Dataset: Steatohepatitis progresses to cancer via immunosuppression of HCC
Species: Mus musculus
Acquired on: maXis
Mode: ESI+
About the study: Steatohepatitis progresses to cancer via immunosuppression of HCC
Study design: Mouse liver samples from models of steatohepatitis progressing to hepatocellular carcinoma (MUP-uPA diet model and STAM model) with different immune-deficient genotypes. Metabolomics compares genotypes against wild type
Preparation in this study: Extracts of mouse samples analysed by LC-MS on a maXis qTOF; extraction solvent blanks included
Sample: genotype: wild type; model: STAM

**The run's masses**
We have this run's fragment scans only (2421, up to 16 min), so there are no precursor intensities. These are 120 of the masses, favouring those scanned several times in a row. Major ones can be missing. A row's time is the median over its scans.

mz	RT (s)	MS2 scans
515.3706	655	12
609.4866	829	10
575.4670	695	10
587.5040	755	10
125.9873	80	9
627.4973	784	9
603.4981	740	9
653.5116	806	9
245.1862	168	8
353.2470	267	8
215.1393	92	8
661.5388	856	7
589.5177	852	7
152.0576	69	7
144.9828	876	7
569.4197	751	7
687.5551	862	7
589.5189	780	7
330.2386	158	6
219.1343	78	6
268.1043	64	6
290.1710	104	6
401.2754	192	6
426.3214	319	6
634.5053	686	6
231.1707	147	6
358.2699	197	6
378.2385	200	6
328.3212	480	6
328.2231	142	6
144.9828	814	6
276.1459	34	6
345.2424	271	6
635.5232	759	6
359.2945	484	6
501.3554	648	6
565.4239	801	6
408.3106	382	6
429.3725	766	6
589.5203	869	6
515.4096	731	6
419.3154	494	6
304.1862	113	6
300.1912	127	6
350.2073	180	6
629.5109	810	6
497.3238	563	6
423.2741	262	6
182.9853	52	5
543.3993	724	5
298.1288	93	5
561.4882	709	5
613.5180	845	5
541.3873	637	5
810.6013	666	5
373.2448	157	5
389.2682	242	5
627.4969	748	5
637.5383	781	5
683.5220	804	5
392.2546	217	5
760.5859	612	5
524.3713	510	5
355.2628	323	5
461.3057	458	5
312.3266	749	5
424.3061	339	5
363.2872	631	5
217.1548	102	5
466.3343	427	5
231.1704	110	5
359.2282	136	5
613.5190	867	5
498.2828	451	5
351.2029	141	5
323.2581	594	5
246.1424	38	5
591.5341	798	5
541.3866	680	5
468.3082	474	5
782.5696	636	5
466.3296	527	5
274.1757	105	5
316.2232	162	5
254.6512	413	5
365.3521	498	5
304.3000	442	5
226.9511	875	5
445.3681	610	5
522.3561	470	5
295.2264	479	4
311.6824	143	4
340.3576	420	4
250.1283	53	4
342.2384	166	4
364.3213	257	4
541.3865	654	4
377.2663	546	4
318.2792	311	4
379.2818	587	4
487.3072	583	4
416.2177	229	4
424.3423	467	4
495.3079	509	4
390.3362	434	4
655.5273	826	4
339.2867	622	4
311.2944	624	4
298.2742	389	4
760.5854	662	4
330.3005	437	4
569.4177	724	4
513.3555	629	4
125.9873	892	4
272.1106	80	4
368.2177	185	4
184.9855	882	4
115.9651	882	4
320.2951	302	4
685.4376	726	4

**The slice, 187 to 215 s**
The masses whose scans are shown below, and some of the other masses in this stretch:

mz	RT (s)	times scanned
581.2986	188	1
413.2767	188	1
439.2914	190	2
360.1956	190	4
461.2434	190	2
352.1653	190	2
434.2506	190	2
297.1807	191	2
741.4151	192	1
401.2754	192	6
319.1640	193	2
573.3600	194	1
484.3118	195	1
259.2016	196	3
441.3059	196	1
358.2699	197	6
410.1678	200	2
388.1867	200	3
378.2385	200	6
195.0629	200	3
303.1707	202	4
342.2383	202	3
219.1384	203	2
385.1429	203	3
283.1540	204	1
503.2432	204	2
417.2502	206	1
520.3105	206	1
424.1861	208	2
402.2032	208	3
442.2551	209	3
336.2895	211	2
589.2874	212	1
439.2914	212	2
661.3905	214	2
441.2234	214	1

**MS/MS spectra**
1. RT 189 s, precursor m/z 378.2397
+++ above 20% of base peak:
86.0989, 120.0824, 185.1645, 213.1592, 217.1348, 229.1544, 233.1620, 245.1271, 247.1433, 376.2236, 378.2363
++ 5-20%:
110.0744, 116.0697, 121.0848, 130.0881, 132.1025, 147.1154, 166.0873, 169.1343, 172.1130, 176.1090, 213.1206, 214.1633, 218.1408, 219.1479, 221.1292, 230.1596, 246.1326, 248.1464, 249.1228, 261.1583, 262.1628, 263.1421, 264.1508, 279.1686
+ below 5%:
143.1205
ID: Best ion formula, uncertain: C20H32N3O4+. This scan alone may not settle the call.

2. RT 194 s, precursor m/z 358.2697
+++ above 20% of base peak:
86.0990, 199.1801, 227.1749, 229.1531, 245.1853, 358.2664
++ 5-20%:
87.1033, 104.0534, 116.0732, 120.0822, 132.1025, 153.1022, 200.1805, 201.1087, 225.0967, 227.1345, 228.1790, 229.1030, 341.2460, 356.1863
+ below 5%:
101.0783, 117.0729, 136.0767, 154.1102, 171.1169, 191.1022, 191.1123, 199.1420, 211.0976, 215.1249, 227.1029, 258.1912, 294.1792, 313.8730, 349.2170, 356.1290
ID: The ion is C18H36N3O4+. This scan alone may not settle the call.

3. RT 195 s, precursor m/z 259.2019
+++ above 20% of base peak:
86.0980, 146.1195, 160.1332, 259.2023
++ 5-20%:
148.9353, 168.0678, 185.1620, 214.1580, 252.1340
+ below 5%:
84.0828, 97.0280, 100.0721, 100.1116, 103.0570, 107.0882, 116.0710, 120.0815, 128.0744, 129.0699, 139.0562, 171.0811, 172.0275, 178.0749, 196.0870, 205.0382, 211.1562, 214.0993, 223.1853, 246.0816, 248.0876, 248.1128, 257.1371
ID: C13H27N2O3+; most likely C13H26N2O3 as [M+H]+. No structure assigned.

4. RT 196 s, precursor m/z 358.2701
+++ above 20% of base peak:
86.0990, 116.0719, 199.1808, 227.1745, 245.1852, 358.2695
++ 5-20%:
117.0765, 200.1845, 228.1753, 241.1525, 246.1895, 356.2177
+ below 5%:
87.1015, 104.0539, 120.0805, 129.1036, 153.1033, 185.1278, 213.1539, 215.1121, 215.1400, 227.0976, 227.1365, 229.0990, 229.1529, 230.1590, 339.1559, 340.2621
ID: Best ion formula, uncertain: C18H36N3O4+. This scan alone may not settle the call.

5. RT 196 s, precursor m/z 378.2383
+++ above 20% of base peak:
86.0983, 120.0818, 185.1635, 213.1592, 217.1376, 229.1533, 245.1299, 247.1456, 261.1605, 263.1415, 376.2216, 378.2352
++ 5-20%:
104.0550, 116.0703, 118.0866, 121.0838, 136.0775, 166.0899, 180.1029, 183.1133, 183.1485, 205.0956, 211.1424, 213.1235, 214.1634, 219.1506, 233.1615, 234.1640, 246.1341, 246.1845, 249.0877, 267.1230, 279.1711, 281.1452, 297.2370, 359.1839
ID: The ion is C20H32N3O4+. This scan alone may not settle the call.

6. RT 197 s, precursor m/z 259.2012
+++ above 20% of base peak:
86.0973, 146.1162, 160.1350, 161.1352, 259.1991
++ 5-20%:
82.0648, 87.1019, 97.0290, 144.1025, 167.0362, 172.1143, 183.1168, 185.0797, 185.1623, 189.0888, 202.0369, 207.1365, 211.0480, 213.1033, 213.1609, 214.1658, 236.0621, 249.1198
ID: Neutral losses: C2H6O to 213.1609. Fragments with one fitting formula: 144.1025 C7H14NO2+, 86.0973 C5H12N+, 82.0648 C5H8N+. Commonly read as 86.0973 (leucine or isoleucine immonium), though other structures fit. No formula scored well. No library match.

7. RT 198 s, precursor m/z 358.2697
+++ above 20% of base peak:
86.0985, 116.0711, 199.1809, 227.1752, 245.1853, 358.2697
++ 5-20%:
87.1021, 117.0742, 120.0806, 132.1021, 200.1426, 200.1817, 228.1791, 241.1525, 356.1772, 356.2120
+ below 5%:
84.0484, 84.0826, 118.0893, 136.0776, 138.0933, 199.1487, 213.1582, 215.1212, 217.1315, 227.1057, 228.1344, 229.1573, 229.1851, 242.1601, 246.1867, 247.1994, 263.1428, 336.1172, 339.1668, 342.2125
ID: The ion is C18H36N3O4+. This scan alone may not settle the call.
Assigned peaks:
- 358.2697 C18H36N3O4+ precursor
- 227.1752 C12H23N2O2+
- 199.1809 C11H23N2O+
- 132.1021 C6H14NO2+
- 120.0806 C8H10N+
- 116.0711 C5H10NO2+
Candidates for C18H35N3O4 [M+H]+, with the chance of each:
- Leu-leu-leu, CC(C)CC(N)C(=O)NC(CC(C)C)C(=O)NC(CC(C)C)C(=O)O: 12%
- Ile-Ile-Ile, CCC(C)C(N)C(=O)NC(C(=O)NC(C(=O)O)C(C)CC)C(C)CC: 10%
- Leu-Ile-Ile, CCC(C)C(NC(=O)C(NC(=O)C(N)CC(C)C)C(C)CC)C(=O)O: 5%
- Leu-Leu-Ile, CCC(C)C(NC(=O)C(CC(C)C)NC(=O)C(N)CC(C)C)C(=O)O: 4%
- Ile-Ile-Leu, CCC(C)C(N)C(=O)NC(C(=O)NC(CC(C)C)C(=O)O)C(C)CC: 3%
- something else: 66%

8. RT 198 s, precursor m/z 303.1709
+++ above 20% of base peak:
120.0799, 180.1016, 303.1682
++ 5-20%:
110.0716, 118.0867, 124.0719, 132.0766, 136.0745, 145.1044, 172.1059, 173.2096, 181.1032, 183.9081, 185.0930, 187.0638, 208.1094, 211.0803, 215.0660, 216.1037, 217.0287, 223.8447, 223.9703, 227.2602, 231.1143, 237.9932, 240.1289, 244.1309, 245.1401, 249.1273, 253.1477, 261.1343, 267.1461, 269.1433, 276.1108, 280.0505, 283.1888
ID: C17H23N2O3+; most likely C17H22N2O3 as [M+H]+. No structure assigned. This scan alone may not settle the call.
Assigned peaks:
- 303.1682 C17H23N2O3+ precursor
- 269.1433 C17H19NO2+•
- 231.1143 C13H15N2O2+
- 216.1037 C13H14NO2+
- 185.0930 C8H13N2O3+
- 180.1016 C10H14NO2+
- 118.0867 C5H12NO2+

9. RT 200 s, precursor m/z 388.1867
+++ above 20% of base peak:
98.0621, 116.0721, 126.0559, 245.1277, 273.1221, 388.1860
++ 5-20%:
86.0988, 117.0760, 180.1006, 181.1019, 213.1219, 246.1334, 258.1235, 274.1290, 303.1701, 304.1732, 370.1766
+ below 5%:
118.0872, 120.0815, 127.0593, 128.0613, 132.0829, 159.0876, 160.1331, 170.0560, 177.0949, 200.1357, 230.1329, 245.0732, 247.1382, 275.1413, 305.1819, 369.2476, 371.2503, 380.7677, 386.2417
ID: Best ion formula, uncertain: C20H26N3O5+. This scan alone may not settle the call.

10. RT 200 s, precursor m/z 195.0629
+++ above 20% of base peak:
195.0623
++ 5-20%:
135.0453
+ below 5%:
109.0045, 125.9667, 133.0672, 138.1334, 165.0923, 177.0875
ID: Best ion formula, uncertain: C8H12NaO4+.

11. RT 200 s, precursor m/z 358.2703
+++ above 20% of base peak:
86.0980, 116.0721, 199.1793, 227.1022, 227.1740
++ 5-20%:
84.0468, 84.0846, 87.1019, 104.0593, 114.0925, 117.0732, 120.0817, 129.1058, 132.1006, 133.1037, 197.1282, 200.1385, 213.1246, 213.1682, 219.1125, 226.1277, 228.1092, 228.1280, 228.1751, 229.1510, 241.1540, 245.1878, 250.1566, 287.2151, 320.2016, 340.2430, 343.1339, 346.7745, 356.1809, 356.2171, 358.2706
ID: The ion is C18H36N3O4+. This scan alone may not settle the call.

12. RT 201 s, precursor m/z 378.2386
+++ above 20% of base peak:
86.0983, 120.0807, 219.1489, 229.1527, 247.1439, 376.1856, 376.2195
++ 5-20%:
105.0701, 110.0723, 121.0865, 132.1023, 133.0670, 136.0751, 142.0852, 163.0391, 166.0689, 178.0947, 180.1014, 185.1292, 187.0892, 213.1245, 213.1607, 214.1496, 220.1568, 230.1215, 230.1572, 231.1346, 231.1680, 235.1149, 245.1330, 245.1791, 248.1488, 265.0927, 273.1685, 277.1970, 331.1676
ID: C20H32N3O4+; most likely C20H31N3O4 as [M+H]+. No structure assigned.

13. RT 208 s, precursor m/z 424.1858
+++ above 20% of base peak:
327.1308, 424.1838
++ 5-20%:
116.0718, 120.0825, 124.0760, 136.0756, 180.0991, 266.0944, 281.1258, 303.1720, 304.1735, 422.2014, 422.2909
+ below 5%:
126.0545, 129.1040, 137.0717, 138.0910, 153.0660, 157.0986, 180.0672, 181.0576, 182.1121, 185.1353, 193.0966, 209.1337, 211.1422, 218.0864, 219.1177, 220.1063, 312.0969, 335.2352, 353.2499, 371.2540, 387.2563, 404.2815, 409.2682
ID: C21H27N3NaO5+; most likely C21H27N3O5 as [M+Na]+. No structure assigned. Class: Polypeptides. This ion alone may not settle the call.
Assigned peaks:
- 424.1838 C21H27N3NaO5+ precursor
- 327.1308 C16H20N2NaO4+
- 312.0969 C14H15N3NaO4+
- 281.1258 C15H18N2NaO2+
- 220.1063 C9H15N3NaO2+
- 219.1177 C17H15+
- 211.1422 C9H20N2NaO2+
- 209.1337 C16H17+
- 180.0672 C10H9N2Na+•
- 153.0660 C7H9N2O2+
- 138.0910 C8H12NO+
- 137.0717 C7H9N2O+
- 136.0756 C8H10NO+
- 126.0545 C6H8NO2+
- 124.0760 C7H10NO+
- 116.0718 C5H10NO2+

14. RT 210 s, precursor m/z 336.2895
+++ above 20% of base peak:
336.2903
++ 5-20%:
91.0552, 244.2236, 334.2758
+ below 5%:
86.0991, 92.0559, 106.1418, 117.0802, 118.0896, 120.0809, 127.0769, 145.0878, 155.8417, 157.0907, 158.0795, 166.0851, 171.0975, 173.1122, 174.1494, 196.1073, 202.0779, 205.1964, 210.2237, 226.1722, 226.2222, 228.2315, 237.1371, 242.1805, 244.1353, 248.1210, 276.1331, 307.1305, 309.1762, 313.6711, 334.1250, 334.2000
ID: The ion is C21H38NO2+.

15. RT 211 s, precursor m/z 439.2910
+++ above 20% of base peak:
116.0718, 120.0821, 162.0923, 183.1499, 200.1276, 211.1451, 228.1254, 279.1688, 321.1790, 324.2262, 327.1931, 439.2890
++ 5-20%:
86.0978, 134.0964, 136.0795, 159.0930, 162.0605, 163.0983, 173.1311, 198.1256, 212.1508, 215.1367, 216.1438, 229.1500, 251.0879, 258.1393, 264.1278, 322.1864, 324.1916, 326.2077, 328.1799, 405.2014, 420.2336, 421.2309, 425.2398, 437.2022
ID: Fragments with one fitting formula: 134.0964 C9H12N+, 116.0718 C5H10NO2+. No formula scored well. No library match.

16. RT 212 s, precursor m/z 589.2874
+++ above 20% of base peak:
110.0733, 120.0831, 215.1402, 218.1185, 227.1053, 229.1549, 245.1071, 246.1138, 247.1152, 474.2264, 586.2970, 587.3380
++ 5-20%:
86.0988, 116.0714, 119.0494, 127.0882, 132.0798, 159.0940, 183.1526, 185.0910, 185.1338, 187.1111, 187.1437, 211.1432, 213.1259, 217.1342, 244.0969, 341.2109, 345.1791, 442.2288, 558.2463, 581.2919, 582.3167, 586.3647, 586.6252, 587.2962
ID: C29H41N4O9+; most likely C29H40N4O9 as [M+H]+. No structure assigned. This scan alone may not settle the call.
Assigned peaks:
- 558.2463 C28H36N3O9+
- 474.2264 C24H32N3O7+
- 442.2288 C28H30N2O3+•
- 345.1791 C14H25N4O6+
- 246.1138 C14H16NO3+
- 245.1071 C17H13N2+
- 244.0969 C14H14NO3+
- 229.1549 C11H21N2O3+
- 227.1053 C13H13N3O+•
- 218.1185 C13H16NO2+
- 217.1342 C13H17N2O+
- 215.1402 C10H19N2O3+
- 213.1259 C13H15N3+•
- 187.1437 C9H19N2O2+
- 187.1111 C11H13N3+•
- 185.1338 C14H17+
- 119.0494 C8H7O+
- 116.0714 C5H10NO2+

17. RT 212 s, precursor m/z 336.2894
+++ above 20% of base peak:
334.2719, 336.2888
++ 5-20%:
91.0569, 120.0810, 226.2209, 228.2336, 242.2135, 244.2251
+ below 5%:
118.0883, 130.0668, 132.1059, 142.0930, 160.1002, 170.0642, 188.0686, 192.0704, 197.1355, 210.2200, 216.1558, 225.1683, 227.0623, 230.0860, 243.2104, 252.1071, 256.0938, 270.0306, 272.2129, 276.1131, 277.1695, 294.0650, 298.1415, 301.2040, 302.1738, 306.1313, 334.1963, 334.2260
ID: Best ion formula, uncertain: C21H38NO2+.

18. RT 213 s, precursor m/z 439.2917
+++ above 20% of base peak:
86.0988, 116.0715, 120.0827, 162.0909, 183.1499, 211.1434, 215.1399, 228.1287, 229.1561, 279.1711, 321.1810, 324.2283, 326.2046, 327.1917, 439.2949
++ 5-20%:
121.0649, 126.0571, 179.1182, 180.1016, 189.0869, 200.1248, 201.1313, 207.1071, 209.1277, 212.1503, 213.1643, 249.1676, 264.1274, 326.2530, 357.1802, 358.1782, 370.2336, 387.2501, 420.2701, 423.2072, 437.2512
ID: Best ion formula, uncertain: C22H39N4O5+.
Assigned peaks:
- 439.2949 C22H39N4O5+ precursor
- 370.2336 C18H32N3O5+
- 327.1917 C16H27N2O5+
- 324.2283 C17H30N3O3+
- 321.1810 C17H25N2O4+
- 279.1711 C15H23N2O3+
- 229.1561 C11H21N2O3+
- 215.1399 C10H19N2O3+
- 213.1643 C16H21+
- 189.0869 C7H13N2O4+
- 183.1499 C10H19N2O+
- 180.1016 C10H14NO2+
- 179.1182 C10H15N2O+
- 121.0649 C8H9O+
- 116.0715 C5H10NO2+

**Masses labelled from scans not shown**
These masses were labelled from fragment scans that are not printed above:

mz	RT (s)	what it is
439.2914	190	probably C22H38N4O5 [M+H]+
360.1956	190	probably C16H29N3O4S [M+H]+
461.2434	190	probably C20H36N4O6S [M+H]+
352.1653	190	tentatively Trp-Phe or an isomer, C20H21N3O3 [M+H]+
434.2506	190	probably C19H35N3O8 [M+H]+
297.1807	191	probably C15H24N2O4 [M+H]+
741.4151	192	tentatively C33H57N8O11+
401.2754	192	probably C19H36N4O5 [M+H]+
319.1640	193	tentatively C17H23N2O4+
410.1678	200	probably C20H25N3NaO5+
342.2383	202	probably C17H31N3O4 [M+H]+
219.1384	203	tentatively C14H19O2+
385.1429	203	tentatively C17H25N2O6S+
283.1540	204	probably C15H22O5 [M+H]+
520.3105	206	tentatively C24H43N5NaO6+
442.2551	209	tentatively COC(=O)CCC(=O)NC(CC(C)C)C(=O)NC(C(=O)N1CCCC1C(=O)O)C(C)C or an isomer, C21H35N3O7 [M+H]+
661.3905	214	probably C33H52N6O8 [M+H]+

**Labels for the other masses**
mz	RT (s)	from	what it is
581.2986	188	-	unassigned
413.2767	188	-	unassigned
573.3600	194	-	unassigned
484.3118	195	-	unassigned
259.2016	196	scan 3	probably C13H26N2O3 [M+H]+
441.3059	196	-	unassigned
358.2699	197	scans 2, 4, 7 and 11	probably C18H36N3O4+
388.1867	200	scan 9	tentatively C20H26N3O5+
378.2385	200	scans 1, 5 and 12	probably C20H31N3O4 [M+H]+
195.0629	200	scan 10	tentatively C8H12NaO4+
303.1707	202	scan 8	probably C17H22N2O3 [M+H]+
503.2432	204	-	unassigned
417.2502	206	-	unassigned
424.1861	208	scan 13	probably C21H27N3O5 [M+Na]+
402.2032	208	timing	probably [M+H]+ of the molecule that gives 424.1861 (C21H27N3O5)
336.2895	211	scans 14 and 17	probably C21H38NO2+
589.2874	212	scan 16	probably C29H40N4O9 [M+H]+
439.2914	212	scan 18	tentatively C22H39N4O5+
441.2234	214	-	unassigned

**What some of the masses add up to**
- At 208 s, 2 masses probably come from one molecule, C21H27N3O5: 424.1861 [M+Na]+ and 402.2032 [M+H]+.